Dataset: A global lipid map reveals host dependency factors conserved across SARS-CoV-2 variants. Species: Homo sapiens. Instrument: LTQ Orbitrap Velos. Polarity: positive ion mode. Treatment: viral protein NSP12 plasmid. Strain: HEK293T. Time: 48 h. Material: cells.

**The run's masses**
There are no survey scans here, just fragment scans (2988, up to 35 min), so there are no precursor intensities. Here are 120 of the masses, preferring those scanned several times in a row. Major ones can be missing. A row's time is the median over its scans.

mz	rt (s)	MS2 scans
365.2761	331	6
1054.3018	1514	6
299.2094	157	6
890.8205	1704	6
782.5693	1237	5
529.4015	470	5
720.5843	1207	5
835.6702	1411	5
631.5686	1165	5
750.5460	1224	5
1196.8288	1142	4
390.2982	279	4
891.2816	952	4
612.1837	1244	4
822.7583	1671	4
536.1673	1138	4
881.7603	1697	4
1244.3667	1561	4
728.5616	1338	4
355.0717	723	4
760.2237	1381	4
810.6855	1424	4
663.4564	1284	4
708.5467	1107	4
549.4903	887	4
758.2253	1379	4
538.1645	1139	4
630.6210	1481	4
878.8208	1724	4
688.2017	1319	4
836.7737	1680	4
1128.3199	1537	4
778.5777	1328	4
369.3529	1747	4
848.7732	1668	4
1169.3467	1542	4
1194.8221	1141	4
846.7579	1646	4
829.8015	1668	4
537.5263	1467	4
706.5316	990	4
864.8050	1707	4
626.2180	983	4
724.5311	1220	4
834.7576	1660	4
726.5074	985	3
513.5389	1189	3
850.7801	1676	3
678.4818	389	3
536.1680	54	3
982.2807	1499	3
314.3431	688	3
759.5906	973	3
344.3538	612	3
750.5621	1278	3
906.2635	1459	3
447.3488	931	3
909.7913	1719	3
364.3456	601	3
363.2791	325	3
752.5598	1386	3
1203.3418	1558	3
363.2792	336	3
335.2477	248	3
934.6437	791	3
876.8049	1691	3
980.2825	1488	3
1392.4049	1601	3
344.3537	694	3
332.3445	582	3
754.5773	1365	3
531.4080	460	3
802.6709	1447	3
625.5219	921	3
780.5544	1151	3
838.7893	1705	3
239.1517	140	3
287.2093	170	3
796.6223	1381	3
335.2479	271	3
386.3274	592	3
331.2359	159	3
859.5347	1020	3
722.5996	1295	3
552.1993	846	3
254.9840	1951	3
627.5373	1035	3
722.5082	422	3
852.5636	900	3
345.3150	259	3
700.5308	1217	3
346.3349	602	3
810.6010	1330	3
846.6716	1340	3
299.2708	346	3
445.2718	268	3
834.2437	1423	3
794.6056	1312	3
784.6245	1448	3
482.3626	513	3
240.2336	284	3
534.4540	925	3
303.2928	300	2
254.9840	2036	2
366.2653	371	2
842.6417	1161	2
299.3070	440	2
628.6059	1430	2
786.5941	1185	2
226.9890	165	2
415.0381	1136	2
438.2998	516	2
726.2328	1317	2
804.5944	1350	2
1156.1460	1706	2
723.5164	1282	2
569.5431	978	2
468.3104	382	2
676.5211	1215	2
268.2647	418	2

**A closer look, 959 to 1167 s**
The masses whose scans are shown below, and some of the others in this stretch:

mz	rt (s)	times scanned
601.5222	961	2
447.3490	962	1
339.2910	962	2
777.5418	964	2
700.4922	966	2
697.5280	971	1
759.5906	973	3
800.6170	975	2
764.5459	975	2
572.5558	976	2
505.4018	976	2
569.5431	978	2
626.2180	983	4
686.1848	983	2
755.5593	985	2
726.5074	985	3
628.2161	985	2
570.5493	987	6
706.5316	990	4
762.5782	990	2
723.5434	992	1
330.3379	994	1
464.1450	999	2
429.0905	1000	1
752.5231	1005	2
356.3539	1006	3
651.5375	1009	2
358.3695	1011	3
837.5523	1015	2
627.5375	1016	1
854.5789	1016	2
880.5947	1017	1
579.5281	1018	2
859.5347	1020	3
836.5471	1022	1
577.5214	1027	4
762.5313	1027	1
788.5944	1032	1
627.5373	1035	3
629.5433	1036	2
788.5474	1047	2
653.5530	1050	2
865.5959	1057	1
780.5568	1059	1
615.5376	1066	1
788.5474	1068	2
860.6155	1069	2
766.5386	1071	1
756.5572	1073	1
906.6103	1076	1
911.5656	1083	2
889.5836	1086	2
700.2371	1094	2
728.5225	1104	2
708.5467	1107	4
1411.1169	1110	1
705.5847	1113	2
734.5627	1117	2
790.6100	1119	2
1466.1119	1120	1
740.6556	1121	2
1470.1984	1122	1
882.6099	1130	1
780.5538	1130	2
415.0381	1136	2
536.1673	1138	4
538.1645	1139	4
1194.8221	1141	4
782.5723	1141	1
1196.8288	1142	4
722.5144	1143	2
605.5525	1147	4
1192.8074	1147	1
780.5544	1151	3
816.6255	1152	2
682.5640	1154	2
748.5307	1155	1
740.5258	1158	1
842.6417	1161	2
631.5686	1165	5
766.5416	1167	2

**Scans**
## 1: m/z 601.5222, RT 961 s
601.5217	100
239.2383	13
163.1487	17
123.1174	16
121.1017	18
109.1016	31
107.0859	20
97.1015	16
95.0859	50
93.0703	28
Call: Likely formula C39H70O5 ([M+H-H2O]+, ion C39H69O4+). (p = 0.81).
Assigned peaks:
- 93.0703 C7H9+
- 95.0859 C7H11+
- 97.1015 C7H13+
- 107.0859 C8H11+
- 109.1016 C8H13+
- 121.1017 C9H13+
- 123.1174 C9H15+
- 163.1487 C12H19+
- 239.2383 C16H31O+
- 601.5217 C39H69O4+ precursor

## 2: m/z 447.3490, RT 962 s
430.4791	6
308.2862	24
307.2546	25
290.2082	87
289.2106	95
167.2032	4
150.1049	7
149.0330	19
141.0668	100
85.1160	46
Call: Ion formula probably C28H47O4+. A better scan would help confirm this. Much of the strong signal is not assigned to this ion.

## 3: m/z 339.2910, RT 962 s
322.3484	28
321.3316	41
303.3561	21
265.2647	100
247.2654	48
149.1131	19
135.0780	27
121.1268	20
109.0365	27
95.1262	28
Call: Ion formula probably C21H39O3+. A better scan would help confirm this. Much of the strong signal is not assigned to this ion.

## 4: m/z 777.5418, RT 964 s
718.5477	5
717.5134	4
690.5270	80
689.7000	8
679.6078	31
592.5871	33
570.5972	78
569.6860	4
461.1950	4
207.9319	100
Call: Ion formula probably C40H78N2O10P+.

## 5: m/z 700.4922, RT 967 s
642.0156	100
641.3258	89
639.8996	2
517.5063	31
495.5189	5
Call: Ion formula probably C36H72NNaO8P+. A better scan would help confirm this. Much of the strong signal is not assigned to this ion.

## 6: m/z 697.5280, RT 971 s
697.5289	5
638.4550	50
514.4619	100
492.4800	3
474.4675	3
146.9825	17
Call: Lipid SM 32:1;O2 (C37H75N2O6P, [M+Na]+); chains and positions are not fixed. (p = 0.97).
Assigned peaks:
- 146.9825 C2H5NaO4P+
- 514.4619 C32H61NNaO2+ (loss of C5H14NO4P)
- 638.4550 C34H66NNaO6P+ (loss of C3H9N)
- 697.5289 C37H75N2NaO6P+ precursor

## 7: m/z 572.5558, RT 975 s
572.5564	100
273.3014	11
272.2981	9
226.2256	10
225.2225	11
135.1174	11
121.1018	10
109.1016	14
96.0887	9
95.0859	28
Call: Small ions: 135.1174 C10H15+, 121.1018 C9H13+, 109.1016 C8H13+, 95.0859 C7H11+. No formula scored well. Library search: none.

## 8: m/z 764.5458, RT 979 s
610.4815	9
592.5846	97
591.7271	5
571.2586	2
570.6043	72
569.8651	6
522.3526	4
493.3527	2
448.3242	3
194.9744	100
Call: Ion formula probably C40H79NO10P+. A better scan would help confirm this. Much of the strong signal is not assigned to this ion.

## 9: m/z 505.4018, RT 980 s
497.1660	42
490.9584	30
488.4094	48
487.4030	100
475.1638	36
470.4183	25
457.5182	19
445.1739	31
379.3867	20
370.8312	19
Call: Ion formula probably C30H53N2O4+. A better scan would help confirm this. Much of the strong signal is not assigned to this ion.

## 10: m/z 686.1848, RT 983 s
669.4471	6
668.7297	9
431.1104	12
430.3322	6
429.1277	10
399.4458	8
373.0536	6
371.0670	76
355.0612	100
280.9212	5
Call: Likely siloxane background ion. A better scan would help confirm this. (p = 0.93)

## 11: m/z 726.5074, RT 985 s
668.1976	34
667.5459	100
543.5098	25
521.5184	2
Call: Ion formula probably C38H74NNaO8P+. A better scan would help confirm this. Much of the strong signal is not assigned to this ion.

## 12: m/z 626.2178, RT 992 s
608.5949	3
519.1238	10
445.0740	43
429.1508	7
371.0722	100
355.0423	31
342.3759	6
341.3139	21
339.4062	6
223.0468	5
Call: Likely siloxane background ion. A better scan would help confirm this. (p = 0.93)

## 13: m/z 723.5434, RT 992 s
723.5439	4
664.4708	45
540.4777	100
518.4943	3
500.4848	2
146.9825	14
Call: Lipid SM 34:2;O2 (C39H77N2O6P, [M+Na]+); chains and positions are not fixed. (p = 0.98).
Assigned peaks:
- 146.9825 C2H5NaO4P+
- 540.4777 C34H63NNaO2+ (loss of C5H14NO4P)
- 664.4708 C36H68NNaO6P+ (loss of C3H9N)
- 723.5439 C39H77N2NaO6P+ precursor

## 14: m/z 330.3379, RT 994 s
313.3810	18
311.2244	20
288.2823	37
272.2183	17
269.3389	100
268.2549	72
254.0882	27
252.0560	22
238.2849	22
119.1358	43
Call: Ion formula probably C20H44NO2+. Much of the strong signal is not assigned to this ion.

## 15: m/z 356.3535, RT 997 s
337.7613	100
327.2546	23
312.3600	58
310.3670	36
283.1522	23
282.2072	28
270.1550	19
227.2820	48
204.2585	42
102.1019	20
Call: Ion formula probably C22H46NO2+. Much of the strong signal is not assigned to this ion.

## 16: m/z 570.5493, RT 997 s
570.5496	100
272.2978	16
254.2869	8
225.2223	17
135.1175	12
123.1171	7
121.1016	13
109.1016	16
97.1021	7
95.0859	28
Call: Ion formula probably C35H72NO4+. A better scan would help confirm this. (p = 0.74).
Assigned peaks:
- 95.0859 C7H11+
- 97.1021 C7H13+
- 109.1016 C8H13+
- 121.1016 C9H13+
- 123.1171 C9H15+
- 135.1175 C10H15+
- 225.2223 C15H29O+
- 570.5496 C35H72NO4+ precursor

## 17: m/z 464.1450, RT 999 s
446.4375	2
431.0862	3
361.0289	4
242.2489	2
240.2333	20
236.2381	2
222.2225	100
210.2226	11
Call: Candidate ion formulas, none certain: C15H30NO13S+ 0.10. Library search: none.

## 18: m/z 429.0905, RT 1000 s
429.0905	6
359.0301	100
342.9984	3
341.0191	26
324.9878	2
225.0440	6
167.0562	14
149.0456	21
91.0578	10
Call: Likely siloxane background ion. (p = 0.95)

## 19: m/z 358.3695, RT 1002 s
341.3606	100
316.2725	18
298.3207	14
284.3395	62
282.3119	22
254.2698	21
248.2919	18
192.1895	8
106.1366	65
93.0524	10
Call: Ion formula probably C22H48NO2+. Much of the strong signal is not assigned to this ion.

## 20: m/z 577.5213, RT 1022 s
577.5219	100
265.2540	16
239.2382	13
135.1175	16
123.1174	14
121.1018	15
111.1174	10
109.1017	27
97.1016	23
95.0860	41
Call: The ion is C37H69O4+. (p = 1.00).
Assigned peaks:
- 95.0860 C7H11+
- 97.1016 C7H13+
- 109.1017 C8H13+
- 111.1174 C8H15+
- 121.1018 C9H13+
- 123.1174 C9H15+
- 135.1175 C10H15+
- 239.2382 C16H31O+
- 265.2540 C18H33O+
- 577.5219 C37H69O4+ precursor

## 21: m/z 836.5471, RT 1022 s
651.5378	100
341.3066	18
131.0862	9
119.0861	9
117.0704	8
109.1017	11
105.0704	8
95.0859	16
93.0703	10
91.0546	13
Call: Fragments are those of a phosphatidylserine. Mass fits PS 40:6, C46H78NO10P, as [M+H]+. Only the total of carbons and double bonds is known.
Assigned peaks:
- 91.0546 C7H7+
- 93.0703 C7H9+
- 95.0859 C7H11+
- 105.0704 C8H9+
- 109.1017 C8H13+
- 117.0704 C9H9+
- 119.0861 C9H11+
- 131.0862 C10H11+
- 341.3066 C21H41O3+
- 651.5378 C43H71O4+ (loss of C3H8NO6P)

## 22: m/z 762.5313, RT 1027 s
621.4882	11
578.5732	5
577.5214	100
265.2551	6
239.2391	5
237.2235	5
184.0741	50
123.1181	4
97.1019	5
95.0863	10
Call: phosphatidylserine; PS 34:1; C40H76NO10P; [M+H]+. Only the total of carbons and double bonds is known.
Assigned peaks:
- 95.0863 C7H11+
- 97.1019 C7H13+
- 123.1181 C9H15+
- 577.5214 C37H69O4+ (loss of C3H8NO6P)
- 621.4882 C34H70O7P+ (loss of C6H7NO3)

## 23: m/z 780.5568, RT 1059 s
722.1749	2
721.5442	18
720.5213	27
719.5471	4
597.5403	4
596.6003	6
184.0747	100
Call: Lipid: PC 36:5 (C44H78NO8P, [M+H]+). Only the total of carbons and double bonds is known.
Assigned peaks:
- 184.0747 C5H15NO4P+
- 721.5442 C42H76NO6P+•

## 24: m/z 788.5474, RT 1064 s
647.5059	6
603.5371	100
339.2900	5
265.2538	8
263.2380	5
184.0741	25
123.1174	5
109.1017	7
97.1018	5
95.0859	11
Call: Lipid: PS 36:2 (C42H78NO10P, [M+H]+).
Assigned peaks:
- 95.0859 C7H11+
- 97.1018 C7H13+
- 109.1017 C8H13+
- 123.1174 C9H15+
- 263.2380 C18H31O+
- 265.2538 C18H33O+
- 339.2900 C21H39O3+
- 603.5371 C39H71O4+ (loss of C3H8NO6P)
- 647.5059 C36H72O7P+ (loss of C6H7NO3)

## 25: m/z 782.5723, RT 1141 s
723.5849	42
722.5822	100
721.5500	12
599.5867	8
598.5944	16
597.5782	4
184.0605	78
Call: Ion formula probably C44H81NO8P+. A better scan would help confirm this.

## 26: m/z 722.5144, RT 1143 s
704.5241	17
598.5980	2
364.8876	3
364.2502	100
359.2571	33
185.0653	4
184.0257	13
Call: Ion formula probably C41H73NO7P+.
Assigned peaks:
- 364.2502 C21H34NO4+

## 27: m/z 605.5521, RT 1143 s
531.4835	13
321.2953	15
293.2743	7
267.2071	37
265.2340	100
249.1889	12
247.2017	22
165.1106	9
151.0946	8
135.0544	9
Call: The ion is C39H73O4+. A better scan would help confirm this. Much of the strong signal is not assigned to this ion.

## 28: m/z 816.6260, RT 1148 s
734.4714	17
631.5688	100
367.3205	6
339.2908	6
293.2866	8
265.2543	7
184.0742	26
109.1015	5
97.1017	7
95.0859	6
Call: Small ions: 109.1015 C8H13+, 97.1017 C7H13+, 95.0859 C7H11+. No formula scored well. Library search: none.

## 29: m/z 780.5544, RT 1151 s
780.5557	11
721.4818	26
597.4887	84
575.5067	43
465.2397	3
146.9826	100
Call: Likely formula C42H80NO8P ([M+Na]+, ion C42H80NNaO8P+). (p = 0.83).
Assigned peaks:
- 146.9826 C2H5NaO4P+
- 575.5067 C37H67O4+
- 721.4818 C39H71NaO8P+ (loss of C3H9N)
- 780.5557 C42H80NNaO8P+ precursor

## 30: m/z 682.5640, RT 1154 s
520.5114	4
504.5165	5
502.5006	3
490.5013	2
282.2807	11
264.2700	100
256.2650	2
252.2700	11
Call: Probably HexCer 34:1;O2, C40H77NO8, as [M+H-H2O]+. (p = 0.81).
Assigned peaks:
- 252.2700 C17H34N+
- 264.2700 C18H34N+
- 282.2807 C18H36NO+
- 504.5165 C34H66NO+ (loss of C6H10O6)

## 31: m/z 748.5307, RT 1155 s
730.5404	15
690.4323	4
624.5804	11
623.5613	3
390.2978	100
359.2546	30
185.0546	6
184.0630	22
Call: Ion formula probably C43H75NO7P+.

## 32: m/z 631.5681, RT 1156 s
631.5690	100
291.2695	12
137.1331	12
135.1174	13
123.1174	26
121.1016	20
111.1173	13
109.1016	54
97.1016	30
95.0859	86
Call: The ion is C41H75O4+. (p = 0.99).
Assigned peaks:
- 95.0859 C7H11+
- 97.1016 C7H13+
- 109.1016 C8H13+
- 111.1173 C8H15+
- 121.1016 C9H13+
- 123.1174 C9H15+
- 135.1174 C10H15+
- 137.1331 C10H17+
- 291.2695 C20H35O+
- 631.5690 C41H75O4+ precursor

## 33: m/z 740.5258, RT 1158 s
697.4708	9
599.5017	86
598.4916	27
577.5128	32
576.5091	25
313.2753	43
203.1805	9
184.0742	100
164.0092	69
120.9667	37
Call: The ion is C41H75NO8P+.

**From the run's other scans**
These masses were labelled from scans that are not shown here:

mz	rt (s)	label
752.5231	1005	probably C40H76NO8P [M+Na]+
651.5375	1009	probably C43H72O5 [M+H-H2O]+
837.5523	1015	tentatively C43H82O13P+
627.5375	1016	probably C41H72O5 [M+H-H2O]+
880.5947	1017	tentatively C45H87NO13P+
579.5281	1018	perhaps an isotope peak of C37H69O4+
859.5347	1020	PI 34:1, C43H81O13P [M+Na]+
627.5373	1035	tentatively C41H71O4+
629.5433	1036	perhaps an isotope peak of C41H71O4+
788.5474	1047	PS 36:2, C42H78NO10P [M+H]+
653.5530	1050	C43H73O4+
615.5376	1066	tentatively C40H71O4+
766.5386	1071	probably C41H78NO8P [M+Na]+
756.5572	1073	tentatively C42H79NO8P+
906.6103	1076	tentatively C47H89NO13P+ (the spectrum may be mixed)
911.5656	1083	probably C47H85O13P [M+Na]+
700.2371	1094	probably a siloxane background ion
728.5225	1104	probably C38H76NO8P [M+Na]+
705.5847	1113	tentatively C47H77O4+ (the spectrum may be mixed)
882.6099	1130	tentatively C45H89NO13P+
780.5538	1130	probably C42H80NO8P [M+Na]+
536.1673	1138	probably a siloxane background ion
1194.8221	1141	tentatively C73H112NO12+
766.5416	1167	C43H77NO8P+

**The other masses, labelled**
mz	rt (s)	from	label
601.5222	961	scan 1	probably C39H70O5 [M+H-H2O]+
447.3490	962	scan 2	tentatively C28H47O4+ (the spectrum may be mixed)
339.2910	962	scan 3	tentatively C21H39O3+ (the spectrum may be mixed)
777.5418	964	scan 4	tentatively C40H78N2O10P+
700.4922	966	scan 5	tentatively C36H72NNaO8P+ (the spectrum may be mixed)
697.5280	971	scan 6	SM 32:1;O2, C37H75N2O6P [M+Na]+
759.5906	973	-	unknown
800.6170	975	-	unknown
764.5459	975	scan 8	tentatively C40H79NO10P+ (the spectrum may be mixed)
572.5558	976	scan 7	unknown
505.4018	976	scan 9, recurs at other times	tentatively C30H53N2O4+ (the spectrum may be mixed) (perhaps background, or a peak's tail)
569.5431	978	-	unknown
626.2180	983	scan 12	probably a siloxane background ion
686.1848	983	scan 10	probably a siloxane background ion
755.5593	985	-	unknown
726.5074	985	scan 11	tentatively C38H74NNaO8P+ (the spectrum may be mixed)
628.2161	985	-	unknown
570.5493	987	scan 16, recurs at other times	tentatively C35H72NO4+ (perhaps background, or a peak's tail)
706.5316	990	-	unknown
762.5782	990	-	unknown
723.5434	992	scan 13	SM 34:2;O2, C39H77N2O6P [M+Na]+
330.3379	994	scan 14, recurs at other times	tentatively C20H44NO2+ (the spectrum may be mixed) (perhaps background, or a peak's tail)
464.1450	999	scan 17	unknown
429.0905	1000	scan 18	probably a siloxane background ion
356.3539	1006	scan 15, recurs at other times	tentatively C22H46NO2+ (the spectrum may be mixed) (perhaps background, or a peak's tail)
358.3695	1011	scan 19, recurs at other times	tentatively C22H48NO2+ (the spectrum may be mixed) (perhaps background, or a peak's tail)
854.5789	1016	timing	probably [M+NH4]+ of the molecule that gives 859.5347 (PI 34:1)
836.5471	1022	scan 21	PS 40:6, C46H78NO10P [M+H]+
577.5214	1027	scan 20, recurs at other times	C37H69O4+ (perhaps background, or a peak's tail)
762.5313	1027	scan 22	PS 34:1, C40H76NO10P [M+H]+
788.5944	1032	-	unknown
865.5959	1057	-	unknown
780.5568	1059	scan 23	PC 36:5, C44H78NO8P [M+H]+
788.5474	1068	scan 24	PS 36:2, C42H78NO10P [M+H]+
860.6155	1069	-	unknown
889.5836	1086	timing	probably [M+H]+ of the molecule that gives 911.5656 (C47H85O13P)
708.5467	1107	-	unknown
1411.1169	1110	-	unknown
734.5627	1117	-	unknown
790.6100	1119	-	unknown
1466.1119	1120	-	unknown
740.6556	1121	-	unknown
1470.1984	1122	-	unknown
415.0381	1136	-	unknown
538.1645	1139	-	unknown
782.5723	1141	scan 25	tentatively C44H81NO8P+
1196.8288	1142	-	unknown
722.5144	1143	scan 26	tentatively C41H73NO7P+
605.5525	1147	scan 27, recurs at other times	probably C39H73O4+ (the spectrum may be mixed) (perhaps background, or a peak's tail)
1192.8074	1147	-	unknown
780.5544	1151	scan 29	probably C42H80NO8P [M+Na]+
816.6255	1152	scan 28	unknown
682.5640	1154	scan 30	likely HexCer 34:1;O2, C40H77NO8 [M+H-H2O]+
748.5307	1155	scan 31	tentatively C43H75NO7P+
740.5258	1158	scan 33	probably C41H75NO8P+
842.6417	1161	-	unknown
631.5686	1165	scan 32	C41H75O4+

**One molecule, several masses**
- At 1020 s, 2 masses probably come from one molecule, PI 34:1 (C43H81O13P): 859.5347 [M+Na]+ and 854.5789 [M+NH4]+.
- At 1083 s, 2 masses probably come from one molecule, C47H85O13P: 911.5656 [M+Na]+ and 889.5836 [M+H]+.